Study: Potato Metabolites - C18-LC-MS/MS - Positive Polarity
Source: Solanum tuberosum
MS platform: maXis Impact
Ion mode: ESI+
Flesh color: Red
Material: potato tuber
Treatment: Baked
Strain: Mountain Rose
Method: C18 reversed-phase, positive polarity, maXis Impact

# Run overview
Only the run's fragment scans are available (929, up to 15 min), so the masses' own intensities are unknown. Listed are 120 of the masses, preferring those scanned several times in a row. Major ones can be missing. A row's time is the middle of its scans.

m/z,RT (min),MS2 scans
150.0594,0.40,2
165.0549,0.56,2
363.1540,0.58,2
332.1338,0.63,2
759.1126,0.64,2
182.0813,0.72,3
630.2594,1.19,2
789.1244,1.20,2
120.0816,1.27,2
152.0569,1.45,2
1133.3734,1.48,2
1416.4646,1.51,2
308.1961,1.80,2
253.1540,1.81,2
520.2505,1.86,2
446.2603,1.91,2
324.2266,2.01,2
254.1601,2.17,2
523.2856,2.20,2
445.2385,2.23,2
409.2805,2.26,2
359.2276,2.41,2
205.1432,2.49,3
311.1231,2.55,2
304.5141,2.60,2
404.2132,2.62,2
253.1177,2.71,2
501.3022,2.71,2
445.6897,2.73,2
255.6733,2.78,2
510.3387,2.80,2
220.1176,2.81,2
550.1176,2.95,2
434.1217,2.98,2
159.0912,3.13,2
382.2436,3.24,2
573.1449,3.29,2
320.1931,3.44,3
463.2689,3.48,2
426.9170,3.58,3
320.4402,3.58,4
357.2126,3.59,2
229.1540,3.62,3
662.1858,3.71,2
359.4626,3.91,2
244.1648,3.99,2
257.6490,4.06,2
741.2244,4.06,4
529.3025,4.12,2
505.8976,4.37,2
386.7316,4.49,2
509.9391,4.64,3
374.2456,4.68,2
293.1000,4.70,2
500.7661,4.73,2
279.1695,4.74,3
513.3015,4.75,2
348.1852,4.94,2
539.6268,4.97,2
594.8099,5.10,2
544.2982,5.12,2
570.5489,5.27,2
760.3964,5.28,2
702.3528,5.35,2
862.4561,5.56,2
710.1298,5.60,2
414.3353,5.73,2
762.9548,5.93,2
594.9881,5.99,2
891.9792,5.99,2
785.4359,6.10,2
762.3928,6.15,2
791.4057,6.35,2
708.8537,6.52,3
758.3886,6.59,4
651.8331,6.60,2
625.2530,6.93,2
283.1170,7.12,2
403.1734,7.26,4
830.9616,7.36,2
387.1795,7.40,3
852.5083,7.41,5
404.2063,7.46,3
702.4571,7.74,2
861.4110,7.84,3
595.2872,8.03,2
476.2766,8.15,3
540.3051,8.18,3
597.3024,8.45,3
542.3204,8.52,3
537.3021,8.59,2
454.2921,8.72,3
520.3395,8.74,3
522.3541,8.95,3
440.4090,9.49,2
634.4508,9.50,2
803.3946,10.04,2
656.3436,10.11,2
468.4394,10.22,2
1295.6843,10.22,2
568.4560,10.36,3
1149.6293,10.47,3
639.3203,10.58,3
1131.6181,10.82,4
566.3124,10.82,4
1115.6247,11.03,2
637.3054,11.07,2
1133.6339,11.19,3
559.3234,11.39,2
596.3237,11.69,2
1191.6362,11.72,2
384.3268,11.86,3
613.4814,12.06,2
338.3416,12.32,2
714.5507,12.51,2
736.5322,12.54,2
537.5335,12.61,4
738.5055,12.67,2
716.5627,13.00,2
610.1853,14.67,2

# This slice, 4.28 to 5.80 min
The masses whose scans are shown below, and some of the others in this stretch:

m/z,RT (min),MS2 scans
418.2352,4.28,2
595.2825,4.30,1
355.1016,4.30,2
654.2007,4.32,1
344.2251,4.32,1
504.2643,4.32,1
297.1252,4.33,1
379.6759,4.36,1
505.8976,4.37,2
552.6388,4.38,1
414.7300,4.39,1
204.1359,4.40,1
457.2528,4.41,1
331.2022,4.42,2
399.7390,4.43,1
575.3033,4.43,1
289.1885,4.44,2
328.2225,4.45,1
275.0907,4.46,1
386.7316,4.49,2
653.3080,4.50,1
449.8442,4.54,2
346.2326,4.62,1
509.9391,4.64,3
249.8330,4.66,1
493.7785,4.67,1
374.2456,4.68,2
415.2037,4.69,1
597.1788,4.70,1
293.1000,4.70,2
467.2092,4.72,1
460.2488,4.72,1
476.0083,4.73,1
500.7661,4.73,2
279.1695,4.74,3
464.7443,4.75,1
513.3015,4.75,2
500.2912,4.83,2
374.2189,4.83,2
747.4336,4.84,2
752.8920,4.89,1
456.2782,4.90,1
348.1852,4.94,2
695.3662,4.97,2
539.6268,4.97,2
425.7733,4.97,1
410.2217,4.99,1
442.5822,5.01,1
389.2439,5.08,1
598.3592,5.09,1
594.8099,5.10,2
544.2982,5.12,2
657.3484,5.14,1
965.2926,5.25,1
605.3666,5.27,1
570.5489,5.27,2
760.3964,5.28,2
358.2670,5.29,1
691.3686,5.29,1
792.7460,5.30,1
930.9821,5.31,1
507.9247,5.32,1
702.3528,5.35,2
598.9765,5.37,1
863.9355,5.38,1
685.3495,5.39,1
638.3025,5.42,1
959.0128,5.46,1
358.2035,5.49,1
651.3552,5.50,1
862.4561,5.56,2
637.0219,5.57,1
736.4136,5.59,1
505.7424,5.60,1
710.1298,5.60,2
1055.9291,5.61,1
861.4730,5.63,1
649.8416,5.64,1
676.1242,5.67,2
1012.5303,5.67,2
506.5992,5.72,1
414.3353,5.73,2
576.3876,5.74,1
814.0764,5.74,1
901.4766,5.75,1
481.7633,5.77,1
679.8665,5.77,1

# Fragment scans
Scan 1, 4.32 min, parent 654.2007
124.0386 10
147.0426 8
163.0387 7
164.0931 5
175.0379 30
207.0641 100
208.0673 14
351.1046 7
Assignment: Tentative composition C29H36NO16+.
Peaks:
- 207.0641 = C11H11O4+
- 175.0379 = C10H7O3+
- 164.0931 = C6H14NO4+
- 163.0387 = C9H7O3+
- 147.0426 = C9H7O2+
- 124.0386 = C6H6NO2+

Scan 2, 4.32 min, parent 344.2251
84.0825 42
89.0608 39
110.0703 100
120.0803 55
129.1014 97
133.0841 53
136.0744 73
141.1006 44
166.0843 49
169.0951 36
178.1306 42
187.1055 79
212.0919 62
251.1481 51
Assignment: Tentative composition C14H34NO8+. This spectrum alone may not be enough to confirm it. Some main peaks are unassigned, so the spectrum may be mixed.

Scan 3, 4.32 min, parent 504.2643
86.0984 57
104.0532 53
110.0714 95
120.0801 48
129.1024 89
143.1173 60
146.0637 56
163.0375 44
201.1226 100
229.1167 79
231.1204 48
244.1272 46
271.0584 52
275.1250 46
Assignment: Formula: undetermined. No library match.

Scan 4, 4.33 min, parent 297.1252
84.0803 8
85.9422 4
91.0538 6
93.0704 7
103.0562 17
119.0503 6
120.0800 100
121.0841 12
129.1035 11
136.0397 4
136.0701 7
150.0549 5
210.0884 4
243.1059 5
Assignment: Tentative composition C14H21N2O3S+.
Chance of each structure for C14H20N2O3S [M+H]+:
- H-Phe-Met-OH, CSCCC(NC(=O)C(N)Cc1ccccc1)C(=O)O (0.14)
- CC(C)(S)C(NC(=O)C(N)Cc1ccccc1)C(=O)O (0.04)
- not listed (0.82)
Peaks:
- 243.1059 = C12H19O3S+ (C2H2N2 lost)
- 150.0549 = C8H8NO2+ (C6H13NOS lost)
- 136.0397 = C7H6NO2+ (C7H15NOS lost)
- 119.0503 = C8H7O+ (C6H14N2O2S lost)
- 103.0562 = C5H11S+ (C9H10N2O3 lost)
- 93.0704 = C7H9+
- 91.0538 = C7H7+
- 84.0803 = C5H10N+

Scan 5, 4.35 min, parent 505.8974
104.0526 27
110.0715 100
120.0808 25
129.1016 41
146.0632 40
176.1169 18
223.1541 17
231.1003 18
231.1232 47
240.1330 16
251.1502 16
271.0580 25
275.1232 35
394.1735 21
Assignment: Formula: undetermined. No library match.

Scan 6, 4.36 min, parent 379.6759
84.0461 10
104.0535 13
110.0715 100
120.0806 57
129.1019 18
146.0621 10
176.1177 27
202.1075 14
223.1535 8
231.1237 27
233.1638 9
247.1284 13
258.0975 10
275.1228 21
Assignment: Formula: undetermined. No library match.

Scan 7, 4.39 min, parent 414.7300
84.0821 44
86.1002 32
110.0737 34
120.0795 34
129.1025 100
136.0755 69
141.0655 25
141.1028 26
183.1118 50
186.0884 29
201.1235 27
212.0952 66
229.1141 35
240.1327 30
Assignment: Low-mass fragments fit 84.0821 C5H10N+. Formula: undetermined. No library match.

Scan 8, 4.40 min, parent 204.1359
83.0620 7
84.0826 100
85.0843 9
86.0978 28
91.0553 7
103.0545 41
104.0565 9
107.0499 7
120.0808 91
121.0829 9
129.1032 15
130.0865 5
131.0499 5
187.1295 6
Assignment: C8H18N3O3+; most likely C8H17N3O3 as [M+H]+. No structure assigned.

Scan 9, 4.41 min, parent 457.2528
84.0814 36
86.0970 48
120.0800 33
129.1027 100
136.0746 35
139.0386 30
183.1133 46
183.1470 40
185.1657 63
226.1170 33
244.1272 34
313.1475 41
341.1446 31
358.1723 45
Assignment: Low-mass fragments fit 86.0970 C5H12N+, 84.0814 C5H10N+. Formula: undetermined. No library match.

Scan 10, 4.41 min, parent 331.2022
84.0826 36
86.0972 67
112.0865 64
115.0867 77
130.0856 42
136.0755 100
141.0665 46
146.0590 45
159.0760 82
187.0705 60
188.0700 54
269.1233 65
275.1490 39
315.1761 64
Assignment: Low-mass fragments fit 115.0867 C5H11N2O+, 86.0972 C5H12N+. Formula candidates: C19H27N2O3+, score 0.31. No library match.

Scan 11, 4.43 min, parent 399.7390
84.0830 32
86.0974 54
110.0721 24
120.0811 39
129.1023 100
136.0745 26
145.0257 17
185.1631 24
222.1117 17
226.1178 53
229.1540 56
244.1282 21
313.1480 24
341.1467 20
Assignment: Low-mass fragments fit 86.0974 C5H12N+. Formula: undetermined. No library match.

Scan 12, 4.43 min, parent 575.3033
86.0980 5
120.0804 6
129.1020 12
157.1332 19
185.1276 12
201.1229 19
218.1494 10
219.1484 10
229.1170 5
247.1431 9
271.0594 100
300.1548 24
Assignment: The ion is C24H43N6O10+. Likely class: Polypeptides. This scan alone may not settle the call.
Peaks:
- 300.1548 = C13H22N3O5+
- 247.1431 = C14H19N2O2+
- 229.1170 = C10H17N2O4+
- 219.1484 = C13H19N2O+
- 218.1494 = C9H20N3O3+
- 201.1229 = C9H17N2O3+
- 185.1276 = C9H17N2O2+
- 157.1332 = C8H17N2O+

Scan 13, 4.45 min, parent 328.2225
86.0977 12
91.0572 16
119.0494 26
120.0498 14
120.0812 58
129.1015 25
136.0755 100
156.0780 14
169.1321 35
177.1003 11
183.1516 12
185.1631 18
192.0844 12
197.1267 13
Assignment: C16H30N3O4+; most likely C16H29N3O4 as [M+H]+. No structure assigned. This scan alone may not settle the call.
Peaks:
- 197.1267 = C10H17N2O2+ (C6H13NO2 lost)
- 185.1631 = C10H21N2O+ (C6H9NO3 lost)
- 169.1321 = C9H17N2O+ (C7H13NO3 lost)
- 136.0755 = C8H10NO+ (C8H20N2O3 lost)
- 119.0494 = C8H7O+
- 86.0977 = C5H12N+

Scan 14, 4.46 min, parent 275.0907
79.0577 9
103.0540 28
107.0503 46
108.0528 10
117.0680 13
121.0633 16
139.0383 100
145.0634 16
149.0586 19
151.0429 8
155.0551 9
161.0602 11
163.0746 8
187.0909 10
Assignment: The ion is C15H15O5+. This scan alone may not settle the call.
Peaks:
- 163.0746 = C10H11O2+ (C5H4O3 lost)
- 161.0602 = C10H9O2+ (C5H6O3 lost)
- 149.0586 = C9H9O2+ (C6H6O3 lost)
- 145.0634 = C10H9O+ (C5H6O4 lost)
- 139.0383 = C7H7O3+ (C8H8O2 lost)
- 121.0633 = C8H9O+ (C7H6O4 lost)
- 107.0503 = C7H7O+ (C8H8O4 lost)
- 103.0540 = C8H7+ (C7H8O5 lost)

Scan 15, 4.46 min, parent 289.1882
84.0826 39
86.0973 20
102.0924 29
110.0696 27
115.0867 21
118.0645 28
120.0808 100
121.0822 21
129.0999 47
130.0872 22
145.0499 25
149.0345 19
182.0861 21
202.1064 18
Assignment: Low-mass fragments fit 130.0872 C6H12NO2+, 115.0867 C5H11N2O+, 102.0924 C5H12NO+, 86.0973 C5H12N+. Formula: undetermined. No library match.

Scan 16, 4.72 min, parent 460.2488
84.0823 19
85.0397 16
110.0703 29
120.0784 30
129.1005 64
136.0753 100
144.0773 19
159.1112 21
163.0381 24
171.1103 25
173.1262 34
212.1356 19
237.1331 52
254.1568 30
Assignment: Tentative composition C18H34N7O7+. This spectrum alone may not be enough to confirm it.
Peaks:
- 212.1356 = C5H18N5O4+
- 163.0381 = C9H7O3+
- 144.0773 = C5H10N3O2+
- 136.0753 = C8H10NO+
- 110.0703 = C5H8N3+
- 85.0397 = C3H5N2O+

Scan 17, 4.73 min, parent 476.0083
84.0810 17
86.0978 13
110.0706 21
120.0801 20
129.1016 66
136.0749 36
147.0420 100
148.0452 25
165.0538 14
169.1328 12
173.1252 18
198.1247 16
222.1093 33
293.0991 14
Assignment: Low-mass fragments fit 86.0978 C5H12N+, 84.0810 C5H10N+. Formula: undetermined. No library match.

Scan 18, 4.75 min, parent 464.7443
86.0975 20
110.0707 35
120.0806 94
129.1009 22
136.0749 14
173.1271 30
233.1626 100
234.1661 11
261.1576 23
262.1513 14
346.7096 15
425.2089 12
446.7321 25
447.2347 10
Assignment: Neutral losses: H2O to 446.7321. Low-mass fragments fit 86.0975 C5H12N+. Formula: undetermined. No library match.

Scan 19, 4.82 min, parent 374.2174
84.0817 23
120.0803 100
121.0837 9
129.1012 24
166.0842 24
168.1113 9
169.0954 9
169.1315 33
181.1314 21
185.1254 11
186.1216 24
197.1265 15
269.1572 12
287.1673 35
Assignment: Low-mass fragments fit 84.0817 C5H10N+. Formula: undetermined. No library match.

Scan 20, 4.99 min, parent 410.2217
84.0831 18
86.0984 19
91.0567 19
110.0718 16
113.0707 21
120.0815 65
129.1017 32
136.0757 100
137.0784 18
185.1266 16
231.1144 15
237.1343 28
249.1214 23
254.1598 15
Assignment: Low-mass fragments fit 113.0707 C5H9N2O+. Formula: undetermined. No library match.

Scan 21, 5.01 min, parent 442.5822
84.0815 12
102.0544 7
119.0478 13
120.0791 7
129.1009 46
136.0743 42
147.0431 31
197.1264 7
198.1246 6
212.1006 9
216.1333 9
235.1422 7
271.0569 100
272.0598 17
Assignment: Low-mass fragments fit 102.0544 C4H8NO2+, 84.0815 C5H10N+. Formula: undetermined. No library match.

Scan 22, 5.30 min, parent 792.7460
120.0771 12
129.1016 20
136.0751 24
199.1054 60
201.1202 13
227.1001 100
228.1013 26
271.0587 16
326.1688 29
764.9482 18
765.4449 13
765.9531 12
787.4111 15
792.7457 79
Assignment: Formula: undetermined. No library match.

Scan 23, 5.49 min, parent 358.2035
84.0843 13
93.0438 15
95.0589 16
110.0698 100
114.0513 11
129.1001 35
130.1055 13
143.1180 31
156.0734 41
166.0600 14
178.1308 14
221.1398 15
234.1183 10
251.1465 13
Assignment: Formula: undetermined. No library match.

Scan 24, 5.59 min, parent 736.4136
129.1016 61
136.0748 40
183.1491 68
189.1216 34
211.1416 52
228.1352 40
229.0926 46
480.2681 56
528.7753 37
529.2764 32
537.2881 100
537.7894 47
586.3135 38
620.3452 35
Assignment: Formula: undetermined. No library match.

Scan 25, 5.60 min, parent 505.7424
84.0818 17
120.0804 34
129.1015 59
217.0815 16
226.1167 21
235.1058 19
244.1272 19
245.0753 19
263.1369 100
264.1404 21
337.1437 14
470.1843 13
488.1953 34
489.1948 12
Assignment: Low-mass fragments fit 84.0818 C5H10N+. Formula: undetermined. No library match.

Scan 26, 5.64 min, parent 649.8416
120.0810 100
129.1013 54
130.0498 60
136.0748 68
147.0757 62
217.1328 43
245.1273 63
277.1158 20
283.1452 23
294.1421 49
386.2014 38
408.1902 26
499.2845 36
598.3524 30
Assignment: Low-mass fragments fit 130.0498 C5H8NO3+. Formula: undetermined. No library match.

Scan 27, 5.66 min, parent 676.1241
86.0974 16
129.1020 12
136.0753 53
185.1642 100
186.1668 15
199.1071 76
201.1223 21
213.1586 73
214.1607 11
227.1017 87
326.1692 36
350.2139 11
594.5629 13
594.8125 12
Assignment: Low-mass fragments fit 86.0974 C5H12N+. Formula: undetermined. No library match.

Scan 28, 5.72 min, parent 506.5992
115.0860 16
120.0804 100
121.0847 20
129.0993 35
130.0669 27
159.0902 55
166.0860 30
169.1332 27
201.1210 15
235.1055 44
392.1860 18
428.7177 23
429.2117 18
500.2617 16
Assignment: Low-mass fragments fit 115.0860 C5H11N2O+. Formula: undetermined. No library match.

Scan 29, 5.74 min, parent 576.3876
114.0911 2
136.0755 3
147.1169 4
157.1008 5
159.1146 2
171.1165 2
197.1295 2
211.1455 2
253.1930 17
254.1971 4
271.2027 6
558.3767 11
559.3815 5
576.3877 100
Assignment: Tentatively 3beta-{O-glucopyranosyloxy}-22alphaN-spirosol-5-ene, CC1CCC2(NC1)OC1CC3C4CC=C5CC(OC6OC(CO)C(O)C(O)C6O)CCC5(C)C4CCC3(C)C1C2C or a related isomer (C33H53NO7, [M+H]+). Likely class: Steroids and steroid derivatives.
Peaks:
- 576.3877 = precursor
- 558.3767 = C33H52NO6+ (H2O lost)
- 253.1930 = C19H25+
- 171.1165 = C13H15+
- 157.1008 = C12H13+
- 147.1169 = C11H15+
- 136.0755 = C8H10NO+
- 114.0911 = C6H12NO+

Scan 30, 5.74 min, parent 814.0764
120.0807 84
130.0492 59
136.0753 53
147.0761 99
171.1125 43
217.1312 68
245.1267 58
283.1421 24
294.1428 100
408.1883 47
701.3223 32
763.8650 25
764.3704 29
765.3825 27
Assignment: Formula: undetermined. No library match.

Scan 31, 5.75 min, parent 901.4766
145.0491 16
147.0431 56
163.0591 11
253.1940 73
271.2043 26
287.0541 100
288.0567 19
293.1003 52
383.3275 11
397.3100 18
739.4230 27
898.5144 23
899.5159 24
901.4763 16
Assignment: Tentative composition C45H73O18+.
Peaks:
- 901.4763 = precursor
- 739.4230 = C39H63O13+ (C6H10O5 lost)
- 397.3100 = C27H41O2+
- 383.3275 = C27H43O+
- 293.1003 = C15H17O6+
- 287.0541 = C15H11O6+
- 271.2043 = C19H27O+
- 253.1940 = C19H25+
- 163.0591 = C6H11O5+
- 147.0431 = C9H7O2+
- 145.0491 = C6H9O4+

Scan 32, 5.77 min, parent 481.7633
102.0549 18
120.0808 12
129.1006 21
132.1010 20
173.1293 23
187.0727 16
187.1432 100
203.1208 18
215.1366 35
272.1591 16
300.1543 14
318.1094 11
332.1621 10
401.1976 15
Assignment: Low-mass fragments fit 102.0549 C4H8NO2+. Formula: undetermined. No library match.

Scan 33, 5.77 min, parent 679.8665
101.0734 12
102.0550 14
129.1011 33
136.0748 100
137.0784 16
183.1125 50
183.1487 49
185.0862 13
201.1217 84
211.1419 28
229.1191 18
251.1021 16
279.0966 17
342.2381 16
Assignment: Low-mass fragments fit 102.0550 C4H8NO2+. Formula: undetermined. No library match.

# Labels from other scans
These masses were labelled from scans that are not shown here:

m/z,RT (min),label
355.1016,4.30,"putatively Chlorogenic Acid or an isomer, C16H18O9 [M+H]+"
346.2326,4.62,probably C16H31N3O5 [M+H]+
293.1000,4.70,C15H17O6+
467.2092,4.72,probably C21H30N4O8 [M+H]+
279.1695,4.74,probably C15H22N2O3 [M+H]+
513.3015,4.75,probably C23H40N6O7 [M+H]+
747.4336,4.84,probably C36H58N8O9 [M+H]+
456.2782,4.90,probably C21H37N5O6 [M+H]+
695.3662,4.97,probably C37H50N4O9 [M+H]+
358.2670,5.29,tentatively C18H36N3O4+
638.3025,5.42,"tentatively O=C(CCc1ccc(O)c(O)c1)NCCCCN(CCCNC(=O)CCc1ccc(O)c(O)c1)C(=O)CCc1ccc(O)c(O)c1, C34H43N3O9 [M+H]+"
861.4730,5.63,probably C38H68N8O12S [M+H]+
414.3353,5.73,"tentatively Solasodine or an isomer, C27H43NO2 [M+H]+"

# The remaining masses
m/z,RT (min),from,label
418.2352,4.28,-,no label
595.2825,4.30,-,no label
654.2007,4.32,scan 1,tentatively C29H36NO16+
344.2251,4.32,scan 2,tentatively C14H34NO8+ (the spectrum may be mixed)
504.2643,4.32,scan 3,no label
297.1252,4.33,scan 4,tentatively C14H21N2O3S+
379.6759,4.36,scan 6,no label
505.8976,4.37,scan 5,no label
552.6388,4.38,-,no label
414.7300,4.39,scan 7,no label
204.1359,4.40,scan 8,probably C8H17N3O3 [M+H]+
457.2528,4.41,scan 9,no label
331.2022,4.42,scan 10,no label
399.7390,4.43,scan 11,no label
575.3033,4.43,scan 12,probably C24H43N6O10+
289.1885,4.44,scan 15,no label
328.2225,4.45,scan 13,probably C16H29N3O4 [M+H]+
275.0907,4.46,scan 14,probably C15H15O5+
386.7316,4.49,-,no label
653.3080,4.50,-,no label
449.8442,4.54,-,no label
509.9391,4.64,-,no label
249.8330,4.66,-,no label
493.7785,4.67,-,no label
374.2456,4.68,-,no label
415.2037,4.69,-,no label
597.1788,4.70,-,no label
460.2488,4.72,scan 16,tentatively C18H34N7O7+
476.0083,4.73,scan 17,no label
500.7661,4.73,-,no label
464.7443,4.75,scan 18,no label
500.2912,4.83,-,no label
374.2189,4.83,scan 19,no label
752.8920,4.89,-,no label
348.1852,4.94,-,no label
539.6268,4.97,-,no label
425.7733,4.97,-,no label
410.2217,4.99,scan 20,no label
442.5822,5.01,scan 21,no label
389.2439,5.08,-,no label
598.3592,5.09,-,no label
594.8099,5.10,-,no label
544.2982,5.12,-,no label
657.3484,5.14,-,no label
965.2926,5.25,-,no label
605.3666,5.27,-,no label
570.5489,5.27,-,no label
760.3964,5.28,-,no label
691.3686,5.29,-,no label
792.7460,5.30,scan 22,no label
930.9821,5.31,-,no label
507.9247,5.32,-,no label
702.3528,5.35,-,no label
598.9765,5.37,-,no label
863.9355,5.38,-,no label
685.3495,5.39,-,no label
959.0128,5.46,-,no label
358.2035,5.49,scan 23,no label
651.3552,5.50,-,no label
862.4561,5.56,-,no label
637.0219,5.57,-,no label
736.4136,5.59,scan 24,no label
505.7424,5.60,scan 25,no label
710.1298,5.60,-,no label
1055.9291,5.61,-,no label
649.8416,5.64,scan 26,no label
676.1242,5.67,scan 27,no label
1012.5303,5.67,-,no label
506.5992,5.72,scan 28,no label
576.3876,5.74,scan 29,"tentatively 3beta-{O-glucopyranosyloxy}-22alphaN-spirosol-5-ene or an isomer, C33H53NO7 [M+H]+"
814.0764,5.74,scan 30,no label
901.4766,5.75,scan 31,tentatively C45H73O18+
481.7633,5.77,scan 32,no label
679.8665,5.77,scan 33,no label